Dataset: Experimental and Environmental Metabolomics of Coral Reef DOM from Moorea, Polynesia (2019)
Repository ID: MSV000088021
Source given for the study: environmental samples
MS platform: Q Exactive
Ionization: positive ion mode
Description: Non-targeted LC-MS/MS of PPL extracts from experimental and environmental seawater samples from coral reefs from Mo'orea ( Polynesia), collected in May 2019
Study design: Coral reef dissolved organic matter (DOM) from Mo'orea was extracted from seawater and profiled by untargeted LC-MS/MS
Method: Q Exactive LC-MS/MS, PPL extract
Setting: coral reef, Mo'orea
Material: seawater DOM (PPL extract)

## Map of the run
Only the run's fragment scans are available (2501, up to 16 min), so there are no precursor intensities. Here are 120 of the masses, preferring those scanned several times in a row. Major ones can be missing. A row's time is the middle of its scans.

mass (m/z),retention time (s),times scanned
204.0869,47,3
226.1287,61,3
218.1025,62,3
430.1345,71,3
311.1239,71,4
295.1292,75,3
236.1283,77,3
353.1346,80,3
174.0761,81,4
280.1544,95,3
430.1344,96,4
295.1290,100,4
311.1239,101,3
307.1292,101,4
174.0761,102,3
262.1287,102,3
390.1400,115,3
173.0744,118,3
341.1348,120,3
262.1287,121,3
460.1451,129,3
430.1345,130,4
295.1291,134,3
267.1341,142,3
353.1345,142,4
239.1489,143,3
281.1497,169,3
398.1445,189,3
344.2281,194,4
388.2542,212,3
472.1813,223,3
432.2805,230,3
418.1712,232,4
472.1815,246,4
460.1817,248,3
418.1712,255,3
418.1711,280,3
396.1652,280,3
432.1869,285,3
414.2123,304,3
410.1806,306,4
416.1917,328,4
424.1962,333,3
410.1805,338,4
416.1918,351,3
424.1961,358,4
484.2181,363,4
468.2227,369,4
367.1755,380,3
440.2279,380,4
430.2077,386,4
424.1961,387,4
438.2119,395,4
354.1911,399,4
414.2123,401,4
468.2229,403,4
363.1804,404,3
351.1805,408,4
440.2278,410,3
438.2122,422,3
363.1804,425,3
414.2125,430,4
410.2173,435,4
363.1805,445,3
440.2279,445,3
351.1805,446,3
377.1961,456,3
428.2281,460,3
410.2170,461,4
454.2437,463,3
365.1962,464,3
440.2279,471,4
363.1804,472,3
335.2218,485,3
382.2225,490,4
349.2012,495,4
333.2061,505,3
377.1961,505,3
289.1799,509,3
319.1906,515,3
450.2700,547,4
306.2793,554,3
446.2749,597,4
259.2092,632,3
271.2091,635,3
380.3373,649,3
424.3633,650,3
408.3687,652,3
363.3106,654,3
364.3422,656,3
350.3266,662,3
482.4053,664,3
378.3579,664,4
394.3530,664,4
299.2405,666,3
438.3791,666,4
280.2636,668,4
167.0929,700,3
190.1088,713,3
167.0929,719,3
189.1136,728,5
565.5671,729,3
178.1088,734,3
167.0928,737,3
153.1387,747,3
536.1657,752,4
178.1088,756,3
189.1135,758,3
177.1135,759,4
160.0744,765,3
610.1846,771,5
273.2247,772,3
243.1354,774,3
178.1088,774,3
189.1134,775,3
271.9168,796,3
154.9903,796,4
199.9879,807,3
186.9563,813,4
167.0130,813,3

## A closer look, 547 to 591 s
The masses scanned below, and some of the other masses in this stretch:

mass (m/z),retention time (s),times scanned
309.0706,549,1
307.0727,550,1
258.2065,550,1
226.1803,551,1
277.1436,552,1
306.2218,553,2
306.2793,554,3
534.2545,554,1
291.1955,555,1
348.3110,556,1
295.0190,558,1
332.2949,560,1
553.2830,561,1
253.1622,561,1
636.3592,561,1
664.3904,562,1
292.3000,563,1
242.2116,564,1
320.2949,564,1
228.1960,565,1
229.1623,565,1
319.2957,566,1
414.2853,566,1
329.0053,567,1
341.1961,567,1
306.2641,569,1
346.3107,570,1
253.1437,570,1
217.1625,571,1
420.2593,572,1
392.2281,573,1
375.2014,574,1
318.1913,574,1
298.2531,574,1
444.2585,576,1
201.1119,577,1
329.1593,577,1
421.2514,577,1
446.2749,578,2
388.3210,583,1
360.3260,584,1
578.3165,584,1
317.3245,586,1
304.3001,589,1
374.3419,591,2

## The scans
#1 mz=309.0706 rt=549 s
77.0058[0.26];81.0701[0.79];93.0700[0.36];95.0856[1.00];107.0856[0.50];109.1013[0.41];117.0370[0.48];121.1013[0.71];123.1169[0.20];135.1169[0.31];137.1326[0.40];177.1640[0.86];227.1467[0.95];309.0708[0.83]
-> Small ions: 107.0856 C8H11+, 95.0856 C7H11+, 93.0700 C7H9+, 81.0701 C6H9+.

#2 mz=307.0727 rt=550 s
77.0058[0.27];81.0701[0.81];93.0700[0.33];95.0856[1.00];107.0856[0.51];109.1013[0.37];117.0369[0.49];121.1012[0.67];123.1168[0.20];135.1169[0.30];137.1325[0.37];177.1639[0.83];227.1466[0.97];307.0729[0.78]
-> Small ions: 121.1012 C9H13+, 109.1013 C8H13+, 107.0856 C8H11+, 95.0856 C7H11+, 93.0700 C7H9+, 81.0701 C6H9+.

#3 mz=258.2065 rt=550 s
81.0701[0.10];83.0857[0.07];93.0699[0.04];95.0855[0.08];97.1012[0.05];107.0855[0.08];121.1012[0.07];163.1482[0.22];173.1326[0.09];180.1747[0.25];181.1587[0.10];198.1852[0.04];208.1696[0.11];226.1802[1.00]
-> The ion is C14H28NO3+. Confidence 1.00. Likely class: Fatty Acyls.
Peak formulas, by exact mass:
m/z 81.0701 C6H9+
m/z 83.0857 C6H11+
m/z 95.0855 C7H11+
m/z 97.1012 C7H13+
m/z 107.0855 C8H11+
m/z 121.1012 C9H13+
m/z 163.1482 C12H19+
m/z 173.1326 C13H17+
m/z 180.1747 C12H22N+
m/z 181.1587 C12H21O+
m/z 198.1852 C12H24NO+
m/z 208.1696 C13H22NO+
m/z 226.1802 C13H24NO2+

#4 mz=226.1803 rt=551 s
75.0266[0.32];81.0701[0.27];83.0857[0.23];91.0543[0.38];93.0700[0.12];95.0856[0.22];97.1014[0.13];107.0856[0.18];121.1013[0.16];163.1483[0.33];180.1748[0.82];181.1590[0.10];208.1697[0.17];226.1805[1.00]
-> The ion is C13H24NO2+. Confidence 1.00.
Peak formulas, by exact mass:
m/z 81.0701 C6H9+
m/z 83.0857 C6H11+
m/z 91.0543 C7H7+
m/z 93.0700 C7H9+
m/z 95.0856 C7H11+
m/z 97.1014 C7H13+
m/z 107.0856 C8H11+
m/z 121.1013 C9H13+
m/z 163.1483 C12H19+
m/z 180.1748 C12H22N+
m/z 181.1590 C12H21O+
m/z 208.1697 C13H22NO+
m/z 226.1805 C13H24NO2+ (precursor)

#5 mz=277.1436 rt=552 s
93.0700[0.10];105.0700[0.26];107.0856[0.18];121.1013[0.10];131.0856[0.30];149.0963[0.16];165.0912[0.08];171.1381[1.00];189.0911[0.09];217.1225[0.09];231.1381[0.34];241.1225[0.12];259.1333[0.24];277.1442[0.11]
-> The ion is C16H21O4+. Confidence 1.00.
Peak formulas, by exact mass:
m/z 93.0700 C7H9+
m/z 105.0700 C8H9+
m/z 107.0856 C8H11+
m/z 121.1013 C9H13+
m/z 131.0856 C10H11+
m/z 149.0963 C10H13O+
m/z 165.0912 C10H13O2+
m/z 189.0911 C12H13O2+
m/z 217.1225 C14H17O2+
m/z 231.1381 C15H19O2+
m/z 241.1225 C16H17O2+
m/z 259.1333 C16H19O3+
m/z 277.1442 C16H21O4+ (precursor)

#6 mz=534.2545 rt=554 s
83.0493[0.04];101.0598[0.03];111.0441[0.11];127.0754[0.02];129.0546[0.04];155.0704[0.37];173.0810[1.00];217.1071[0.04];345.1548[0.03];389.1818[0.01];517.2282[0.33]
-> Likely formula C24H36O12 ([M+NH4]+, ion C24H40NO12+). Confidence 0.93.
Candidates for C24H36O12 [M+NH4]+, with the chance of each:
22% O=C1CCCCC(=O)OCCOC(=O)CCCCC(=O)OCCOC(=O)CCCCC(=O)OCCO1 (in silico)
78% not listed
Peak formulas, by exact mass:
m/z 83.0493 C5H7O+
m/z 111.0441 C6H7O2+
m/z 155.0704 C8H11O3+
m/z 173.0810 C8H13O4+
m/z 217.1071 C10H17O5+
m/z 517.2282 C24H37O12+

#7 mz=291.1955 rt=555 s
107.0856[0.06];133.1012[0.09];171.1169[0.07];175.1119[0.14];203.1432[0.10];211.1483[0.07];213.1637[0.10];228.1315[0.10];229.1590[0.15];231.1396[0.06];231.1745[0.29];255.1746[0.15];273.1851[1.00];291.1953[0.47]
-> Likely formula C18H26O3 ([M+H]+, ion C18H27O3+). Confidence 0.96.
Peak formulas, by exact mass:
m/z 107.0856 C8H11+
m/z 133.1012 C10H13+
m/z 171.1169 C13H15+
m/z 175.1119 C12H15O+
m/z 203.1432 C14H19O+
m/z 211.1483 C16H19+
m/z 213.1637 C16H21+
m/z 229.1590 C16H21O+
m/z 231.1745 C16H23O+
m/z 255.1746 C18H23O+
m/z 273.1851 C18H25O2+
m/z 291.1953 C18H27O3+ (precursor)

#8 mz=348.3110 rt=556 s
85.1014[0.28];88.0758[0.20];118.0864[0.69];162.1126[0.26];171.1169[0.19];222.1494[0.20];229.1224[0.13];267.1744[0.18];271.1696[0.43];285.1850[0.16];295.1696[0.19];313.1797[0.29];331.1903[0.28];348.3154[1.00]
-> Small ions: 162.1126 C7H16NO3+, 118.0864 C5H12NO2+, 88.0758 C4H10NO+, 85.1014 C6H13+.

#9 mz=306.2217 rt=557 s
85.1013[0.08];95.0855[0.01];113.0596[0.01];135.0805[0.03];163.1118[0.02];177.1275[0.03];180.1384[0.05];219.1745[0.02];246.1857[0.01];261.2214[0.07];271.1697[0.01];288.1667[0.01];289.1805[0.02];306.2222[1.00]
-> Small ions: 95.0855 C7H11+, 85.1013 C6H13+.

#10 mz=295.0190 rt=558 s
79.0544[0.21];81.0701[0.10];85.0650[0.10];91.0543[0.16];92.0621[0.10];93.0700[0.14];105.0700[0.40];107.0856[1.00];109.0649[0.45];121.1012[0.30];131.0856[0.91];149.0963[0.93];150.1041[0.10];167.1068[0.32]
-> Small ions: 93.0700 C7H9+, 91.0543 C7H7+, 85.0650 C5H9O+, 81.0701 C6H9+, 79.0544 C6H7+. Commonly read as 91.0543 (benzyl or tropylium), though other structures fit.

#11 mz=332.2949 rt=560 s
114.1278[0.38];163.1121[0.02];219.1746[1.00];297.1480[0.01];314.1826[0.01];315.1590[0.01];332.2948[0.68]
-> The ion is C22H38NO+. Confidence 1.00.
Peak formulas, by exact mass:
m/z 114.1278 C7H16N+
m/z 219.1746 C15H23O+
m/z 332.2948 C22H38NO+ (precursor)

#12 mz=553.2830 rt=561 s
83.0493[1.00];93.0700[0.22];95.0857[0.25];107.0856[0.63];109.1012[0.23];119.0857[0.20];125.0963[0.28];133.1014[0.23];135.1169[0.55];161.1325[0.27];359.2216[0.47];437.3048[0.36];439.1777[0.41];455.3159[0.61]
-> Tentative composition C29H45O8S+. Confidence 0.57.
Peak formulas, by exact mass:
m/z 83.0493 C5H7O+
m/z 93.0700 C7H9+
m/z 95.0857 C7H11+
m/z 107.0856 C8H11+
m/z 109.1012 C8H13+
m/z 119.0857 C9H11+
m/z 125.0963 C8H13O+
m/z 133.1014 C10H13+
m/z 135.1169 C10H15+
m/z 161.1325 C12H17+
m/z 359.2216 C22H31O4+
m/z 439.1777 C22H31O7S+
m/z 455.3159 C29H43O4+

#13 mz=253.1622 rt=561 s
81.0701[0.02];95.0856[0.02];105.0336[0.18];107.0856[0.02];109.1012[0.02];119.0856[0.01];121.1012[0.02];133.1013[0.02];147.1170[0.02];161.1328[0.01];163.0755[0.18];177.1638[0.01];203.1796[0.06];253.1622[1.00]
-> Small ions: 161.1328 C12H17+, 147.1170 C11H15+, 133.1013 C10H13+, 121.1012 C9H13+, 119.0856 C9H11+, 109.1012 C8H13+, 107.0856 C8H11+, 95.0856 C7H11+, 81.0701 C6H9+.

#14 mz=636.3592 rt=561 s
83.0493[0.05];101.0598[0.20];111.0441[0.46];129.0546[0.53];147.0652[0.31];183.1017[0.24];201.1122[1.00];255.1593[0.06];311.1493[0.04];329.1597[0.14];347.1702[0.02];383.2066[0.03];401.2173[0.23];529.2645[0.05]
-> Likely formula C30H50O13 ([M+NH4]+, ion C30H54NO13+). Confidence 0.95.
Candidates for C30H50O13 [M+NH4]+, with the chance of each:
19% O=C(O)CCCCC(=O)OCCCCOC(=O)CCCCC(=O)OCCCCOC(=O)CCCCC(=O)OCCCCO (in silico)
81% not listed
Peak formulas, by exact mass:
m/z 83.0493 C5H7O+
m/z 101.0598 C5H9O2+
m/z 111.0441 C6H7O2+
m/z 129.0546 C6H9O3+
m/z 147.0652 C6H11O4+
m/z 183.1017 C10H15O3+
m/z 201.1122 C10H17O4+
m/z 255.1593 C14H23O4+
m/z 329.1597 C16H25O7+
m/z 401.2173 C20H33O8+

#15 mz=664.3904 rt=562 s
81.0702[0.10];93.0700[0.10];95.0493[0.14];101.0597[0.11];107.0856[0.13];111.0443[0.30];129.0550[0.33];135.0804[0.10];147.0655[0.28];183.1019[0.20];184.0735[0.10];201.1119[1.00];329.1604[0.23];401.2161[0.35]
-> Likely formula C32H54O13 ([M+NH4]+, ion C32H58NO13+). Confidence 0.89.
Peak formulas, by exact mass:
m/z 81.0702 C6H9+
m/z 93.0700 C7H9+
m/z 95.0493 C6H7O+
m/z 101.0597 C5H9O2+
m/z 107.0856 C8H11+
m/z 111.0443 C6H7O2+
m/z 129.0550 C6H9O3+
m/z 135.0804 C9H11O+
m/z 147.0655 C6H11O4+
m/z 183.1019 C10H15O3+
m/z 201.1119 C10H17O4+
m/z 329.1604 C16H25O7+
m/z 401.2161 C20H33O8+

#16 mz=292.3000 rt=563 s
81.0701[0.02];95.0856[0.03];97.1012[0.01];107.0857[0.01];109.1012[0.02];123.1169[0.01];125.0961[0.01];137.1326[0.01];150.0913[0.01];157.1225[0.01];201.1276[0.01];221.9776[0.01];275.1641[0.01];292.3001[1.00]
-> The ion is C20H38N+. Confidence 0.96.
Peak formulas, by exact mass:
m/z 81.0701 C6H9+
m/z 95.0856 C7H11+
m/z 97.1012 C7H13+
m/z 107.0857 C8H11+
m/z 109.1012 C8H13+
m/z 123.1169 C9H15+
m/z 137.1326 C10H17+
m/z 292.3001 C20H38N+ (precursor)

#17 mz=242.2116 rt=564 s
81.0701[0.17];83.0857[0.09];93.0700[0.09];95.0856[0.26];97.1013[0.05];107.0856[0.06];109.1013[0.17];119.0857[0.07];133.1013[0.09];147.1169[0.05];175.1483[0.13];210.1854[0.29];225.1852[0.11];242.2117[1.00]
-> The ion is C14H28NO2+. Confidence 1.00.
Peak formulas, by exact mass:
m/z 81.0701 C6H9+
m/z 83.0857 C6H11+
m/z 93.0700 C7H9+
m/z 95.0856 C7H11+
m/z 97.1013 C7H13+
m/z 107.0856 C8H11+
m/z 109.1013 C8H13+
m/z 119.0857 C9H11+
m/z 133.1013 C10H13+
m/z 147.1169 C11H15+
m/z 175.1483 C13H19+
m/z 210.1854 C13H24NO+
m/z 225.1852 C14H25O2+
m/z 242.2117 C14H28NO2+ (precursor)

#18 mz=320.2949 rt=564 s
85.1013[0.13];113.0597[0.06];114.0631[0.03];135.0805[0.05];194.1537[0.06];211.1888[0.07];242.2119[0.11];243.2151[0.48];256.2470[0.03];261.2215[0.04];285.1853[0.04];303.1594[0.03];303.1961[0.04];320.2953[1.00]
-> The ion is C21H38NO+. This scan alone may not settle the call.

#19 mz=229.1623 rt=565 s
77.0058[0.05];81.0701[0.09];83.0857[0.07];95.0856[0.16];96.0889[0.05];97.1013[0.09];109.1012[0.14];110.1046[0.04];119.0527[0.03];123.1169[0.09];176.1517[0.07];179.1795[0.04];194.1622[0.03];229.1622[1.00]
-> Likely formula C13H24OS ([M+H]+, ion C13H25OS+). Confidence 0.92.
Peak formulas, by exact mass:
m/z 77.0058 C2H5OS+
m/z 81.0701 C6H9+
m/z 83.0857 C6H11+
m/z 95.0856 C7H11+
m/z 97.1013 C7H13+
m/z 109.1012 C8H13+
m/z 119.0527 C5H11OS+
m/z 123.1169 C9H15+
m/z 179.1795 C13H23+
m/z 229.1622 C13H25OS+ (precursor)

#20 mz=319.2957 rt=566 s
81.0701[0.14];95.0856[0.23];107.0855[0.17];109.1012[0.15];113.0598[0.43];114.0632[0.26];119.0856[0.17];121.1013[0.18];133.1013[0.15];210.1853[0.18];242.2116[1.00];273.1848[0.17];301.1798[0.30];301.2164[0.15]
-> The ion is C17H39N2O3+. This ion alone may not settle the call. Confidence 0.95.
Peak formulas, by exact mass:
m/z 81.0701 C6H9+
m/z 95.0856 C7H11+
m/z 107.0855 C8H11+
m/z 109.1012 C8H13+
m/z 113.0598 C6H9O2+
m/z 119.0856 C9H11+
m/z 121.1013 C9H13+
m/z 133.1013 C10H13+
m/z 242.2116 C14H28NO2+

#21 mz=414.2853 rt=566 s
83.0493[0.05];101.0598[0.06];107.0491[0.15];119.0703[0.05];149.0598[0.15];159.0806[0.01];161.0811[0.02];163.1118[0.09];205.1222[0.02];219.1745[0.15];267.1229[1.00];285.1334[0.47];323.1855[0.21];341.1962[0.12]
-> The ion is C22H40NO6+. Some main peaks are unassigned, so the spectrum may be mixed.

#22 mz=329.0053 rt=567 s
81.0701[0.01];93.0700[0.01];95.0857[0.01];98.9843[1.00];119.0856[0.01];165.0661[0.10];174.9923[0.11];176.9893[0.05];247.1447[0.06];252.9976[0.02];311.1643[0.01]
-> Tentative composition C9H19Cl3O4P+. What was isolated is the M+2 isotope of that ion. Confidence 0.71.

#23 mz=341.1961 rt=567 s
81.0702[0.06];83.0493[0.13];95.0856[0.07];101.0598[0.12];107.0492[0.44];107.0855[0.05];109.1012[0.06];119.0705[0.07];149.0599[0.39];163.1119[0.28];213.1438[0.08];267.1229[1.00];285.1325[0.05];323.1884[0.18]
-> The ion is C18H29O6+. Confidence 0.98.
Peak formulas, by exact mass:
m/z 81.0702 C6H9+
m/z 83.0493 C5H7O+
m/z 95.0856 C7H11+
m/z 101.0598 C5H9O2+
m/z 107.0492 C7H7O+
m/z 107.0855 C8H11+
m/z 109.1012 C8H13+
m/z 119.0705 C5H11O3+
m/z 149.0599 C9H9O2+
m/z 163.1119 C11H15O+
m/z 267.1229 C14H19O5+
m/z 285.1325 C14H21O6+

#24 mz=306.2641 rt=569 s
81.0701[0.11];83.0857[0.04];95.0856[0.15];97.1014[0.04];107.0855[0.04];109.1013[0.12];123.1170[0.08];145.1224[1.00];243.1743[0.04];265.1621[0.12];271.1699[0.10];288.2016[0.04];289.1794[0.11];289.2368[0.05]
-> Tentative composition C16H36NO4+. Confidence 0.67.
Peak formulas, by exact mass:
m/z 81.0701 C6H9+
m/z 95.0856 C7H11+
m/z 97.1014 C7H13+
m/z 107.0855 C8H11+
m/z 109.1013 C8H13+
m/z 123.1170 C9H15+
m/z 145.1224 C8H17O2+
m/z 289.2368 C16H33O4+

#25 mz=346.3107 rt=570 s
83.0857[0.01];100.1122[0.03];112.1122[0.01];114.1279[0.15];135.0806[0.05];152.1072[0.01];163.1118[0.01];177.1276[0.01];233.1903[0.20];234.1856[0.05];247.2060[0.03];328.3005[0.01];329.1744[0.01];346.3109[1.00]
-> Likely formula C23H39NO ([M+H]+, ion C23H40NO+). Confidence 0.74.
Peak formulas, by exact mass:
m/z 83.0857 C6H11+
m/z 100.1122 C6H14N+
m/z 114.1279 C7H16N+
m/z 135.0806 C9H11O+
m/z 163.1118 C11H15O+
m/z 233.1903 C16H25O+
m/z 234.1856 C15H24NO+
m/z 247.2060 C17H27O+
m/z 346.3109 C23H40NO+ (precursor)

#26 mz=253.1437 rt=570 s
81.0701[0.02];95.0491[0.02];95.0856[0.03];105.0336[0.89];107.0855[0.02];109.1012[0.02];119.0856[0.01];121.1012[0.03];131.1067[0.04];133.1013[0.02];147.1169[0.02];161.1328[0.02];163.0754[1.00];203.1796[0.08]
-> Likely formula C14H20O4 ([M+H]+, ion C14H21O4+). Confidence 1.00. Likely class: Benzene and substituted derivatives.
Candidates for C14H20O4 [M+H]+, with the chance of each:
9% 1-(1-methoxypropan-2-yloxy)propan-2-yl benzoate, COCC(C)OCC(C)OC(=O)c1ccccc1
7% 3-(3-methoxypropoxy)propyl benzoate, COCCCOCCCOC(=O)c1ccccc1
5% 2-(2-methoxypropoxy)propyl benzoate, COC(C)COC(C)COC(=O)c1ccccc1
79% not listed
Peak formulas, by exact mass:
m/z 105.0336 C7H5O+
m/z 163.0754 C10H11O2+

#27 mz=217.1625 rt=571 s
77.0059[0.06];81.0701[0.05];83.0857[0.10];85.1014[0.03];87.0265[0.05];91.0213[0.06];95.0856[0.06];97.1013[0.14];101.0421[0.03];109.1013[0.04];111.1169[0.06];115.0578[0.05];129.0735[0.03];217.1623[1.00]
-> Likely formula C12H24OS ([M+H]+, ion C12H25OS+). Confidence 0.97.
Peak formulas, by exact mass:
m/z 77.0059 C2H5OS+
m/z 81.0701 C6H9+
m/z 83.0857 C6H11+
m/z 85.1014 C6H13+
m/z 87.0265 C4H7S+
m/z 91.0213 C3H7OS+
m/z 95.0856 C7H11+
m/z 97.1013 C7H13+
m/z 101.0421 C5H9S+
m/z 109.1013 C8H13+
m/z 111.1169 C8H15+
m/z 115.0578 C6H11S+
m/z 129.0735 C7H13S+
m/z 217.1623 C12H25OS+ (precursor)

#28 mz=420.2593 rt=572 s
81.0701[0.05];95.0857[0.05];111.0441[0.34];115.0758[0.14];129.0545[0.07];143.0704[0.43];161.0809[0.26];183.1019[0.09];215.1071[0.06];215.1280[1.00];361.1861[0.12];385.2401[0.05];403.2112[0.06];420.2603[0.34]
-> Likely formula C20H34O8 ([M+NH4]+, ion C20H38NO8+). Confidence 0.92.
Peak formulas, by exact mass:
m/z 81.0701 C6H9+
m/z 95.0857 C7H11+
m/z 111.0441 C6H7O2+
m/z 115.0758 C6H11O2+
m/z 129.0545 C6H9O3+
m/z 143.0704 C7H11O3+
m/z 161.0809 C7H13O4+
m/z 183.1019 C10H15O3+
m/z 215.1071 C14H15O2+
m/z 215.1280 C11H19O4+
m/z 361.1861 C17H29O8+
m/z 420.2603 C20H38NO8+ (precursor)

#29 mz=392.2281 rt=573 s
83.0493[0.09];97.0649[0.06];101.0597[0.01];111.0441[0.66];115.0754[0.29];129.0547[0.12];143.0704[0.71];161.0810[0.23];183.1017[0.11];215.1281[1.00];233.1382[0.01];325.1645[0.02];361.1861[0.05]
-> Likely formula C18H30O8 ([M+NH4]+, ion C18H34NO8+). Confidence 1.00.
Candidates for C18H30O8 [M+NH4]+, with the chance of each:
27% COC(=O)CCCCC(=O)OCCCCOC(=O)CCCCC(=O)OC
73% not listed
Peak formulas, by exact mass:
m/z 83.0493 C5H7O+
m/z 97.0649 C6H9O+
m/z 111.0441 C6H7O2+
m/z 115.0754 C6H11O2+
m/z 129.0547 C6H9O3+
m/z 143.0704 C7H11O3+
m/z 161.0810 C7H13O4+
m/z 183.1017 C10H15O3+
m/z 215.1281 C11H19O4+
m/z 361.1861 C17H29O8+

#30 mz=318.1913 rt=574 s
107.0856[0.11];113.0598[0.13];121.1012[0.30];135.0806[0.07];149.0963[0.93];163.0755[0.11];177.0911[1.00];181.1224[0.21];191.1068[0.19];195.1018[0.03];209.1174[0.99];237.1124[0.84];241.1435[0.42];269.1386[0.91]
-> Likely formula C15H24O6 ([M+NH4]+, ion C15H28NO6+). Confidence 1.00.
Peak formulas, by exact mass:
m/z 107.0856 C8H11+
m/z 113.0598 C6H9O2+
m/z 121.1012 C9H13+
m/z 135.0806 C9H11O+
m/z 149.0963 C10H13O+
m/z 163.0755 C10H11O2+
m/z 181.1224 C11H17O2+
m/z 191.1068 C12H15O2+
m/z 209.1174 C12H17O3+
m/z 237.1124 C13H17O4+
m/z 241.1435 C13H21O4+
m/z 269.1386 C14H21O5+

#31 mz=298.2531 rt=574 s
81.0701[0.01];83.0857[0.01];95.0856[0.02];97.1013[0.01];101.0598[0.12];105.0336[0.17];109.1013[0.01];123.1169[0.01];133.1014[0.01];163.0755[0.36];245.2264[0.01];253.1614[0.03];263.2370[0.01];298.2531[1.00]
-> Tentative composition C21H32N+. May be an in-source fragment.

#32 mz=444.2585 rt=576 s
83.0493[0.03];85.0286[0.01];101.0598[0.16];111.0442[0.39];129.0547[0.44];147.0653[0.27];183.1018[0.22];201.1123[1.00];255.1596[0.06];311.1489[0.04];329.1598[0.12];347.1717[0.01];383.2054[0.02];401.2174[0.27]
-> Tentative composition C20H39NNaO8+. This ion alone may not settle the call. Confidence 0.70.
Peak formulas, by exact mass:
m/z 101.0598 C5H9O2+
m/z 111.0442 C6H7O2+
m/z 129.0547 C6H9O3+
m/z 147.0653 C6H11O4+
m/z 183.1018 C10H15O3+
m/z 201.1123 C10H17O4+
m/z 255.1596 C14H23O4+

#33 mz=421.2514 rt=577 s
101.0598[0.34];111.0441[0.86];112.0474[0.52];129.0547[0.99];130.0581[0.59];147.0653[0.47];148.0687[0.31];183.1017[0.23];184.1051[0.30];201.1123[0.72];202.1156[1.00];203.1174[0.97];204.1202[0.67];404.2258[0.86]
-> Reads as magnesium adduct ion (MgC18H39NO8+). Confidence 0.69.

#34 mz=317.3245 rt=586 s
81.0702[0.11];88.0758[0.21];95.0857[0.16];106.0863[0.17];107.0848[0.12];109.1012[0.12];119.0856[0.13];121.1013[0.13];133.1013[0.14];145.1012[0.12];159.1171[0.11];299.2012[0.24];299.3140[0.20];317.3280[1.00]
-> The ion is C19H42NO2+. What was isolated is the M+1 isotope of that ion.

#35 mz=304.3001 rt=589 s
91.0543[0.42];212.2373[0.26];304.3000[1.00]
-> Benzododecinium, CCCCCCCCCCCC[N+](C)(C)Cc1ccccc1 or a close isomer (C21H38N, [M]+). Confidence 0.97. Likely class: Benzene and substituted derivatives.
Peak formulas, by exact mass:
m/z 91.0543 C7H7+
m/z 212.2373 C14H30N+
m/z 304.3000 C21H38N+ (precursor)

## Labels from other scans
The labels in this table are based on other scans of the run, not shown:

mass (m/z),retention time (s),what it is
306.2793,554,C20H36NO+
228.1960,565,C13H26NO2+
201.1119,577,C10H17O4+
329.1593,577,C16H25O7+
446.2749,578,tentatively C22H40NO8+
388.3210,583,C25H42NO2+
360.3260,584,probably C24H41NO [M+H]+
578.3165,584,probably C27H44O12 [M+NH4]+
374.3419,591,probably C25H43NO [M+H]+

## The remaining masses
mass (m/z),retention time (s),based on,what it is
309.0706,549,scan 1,no label
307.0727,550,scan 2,no label
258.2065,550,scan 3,C14H28NO3+
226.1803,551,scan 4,C13H24NO2+
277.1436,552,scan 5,C16H21O4+
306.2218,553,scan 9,no label
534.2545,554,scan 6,probably C24H36O12 [M+NH4]+
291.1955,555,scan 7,probably C18H26O3 [M+H]+
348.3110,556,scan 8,no label
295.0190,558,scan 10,no label
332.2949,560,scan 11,C22H38NO+
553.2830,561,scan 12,tentatively C29H45O8S+
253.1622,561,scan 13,no label
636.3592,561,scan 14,probably C30H50O13 [M+NH4]+
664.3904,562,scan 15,probably C32H54O13 [M+NH4]+
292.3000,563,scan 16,C20H38N+
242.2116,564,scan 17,C14H28NO2+
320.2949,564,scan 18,probably C21H38NO+
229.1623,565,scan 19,probably C13H24OS [M+H]+
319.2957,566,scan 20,probably C17H39N2O3+
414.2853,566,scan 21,probably C22H40NO6+ (the spectrum may be mixed)
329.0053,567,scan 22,perhaps an isotope peak of C9H19Cl3O4P+
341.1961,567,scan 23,C18H29O6+
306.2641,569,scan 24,tentatively C16H36NO4+
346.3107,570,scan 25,probably C23H39NO [M+H]+
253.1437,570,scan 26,probably C14H20O4 [M+H]+
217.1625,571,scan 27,probably C12H24OS [M+H]+
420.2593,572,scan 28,probably C20H34O8 [M+NH4]+
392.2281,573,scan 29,probably C18H30O8 [M+NH4]+
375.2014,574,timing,probably [M+H]+ of the molecule that gives 392.2281 (C18H30O8)
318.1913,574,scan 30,probably C15H24O6 [M+NH4]+
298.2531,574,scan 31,tentatively C21H32N+
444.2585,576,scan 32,tentatively C20H39NNaO8+
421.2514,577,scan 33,probably a magnesium adduct ion
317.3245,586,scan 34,perhaps an isotope peak of C19H42NO2+
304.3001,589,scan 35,"Benzododecinium or an isomer, C21H38N [M]+, usually a lab contaminant"

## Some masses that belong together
- At 573 s, 2 masses probably come from one molecule, C18H30O8: 392.2281 [M+NH4]+ and 375.2014 [M+H]+.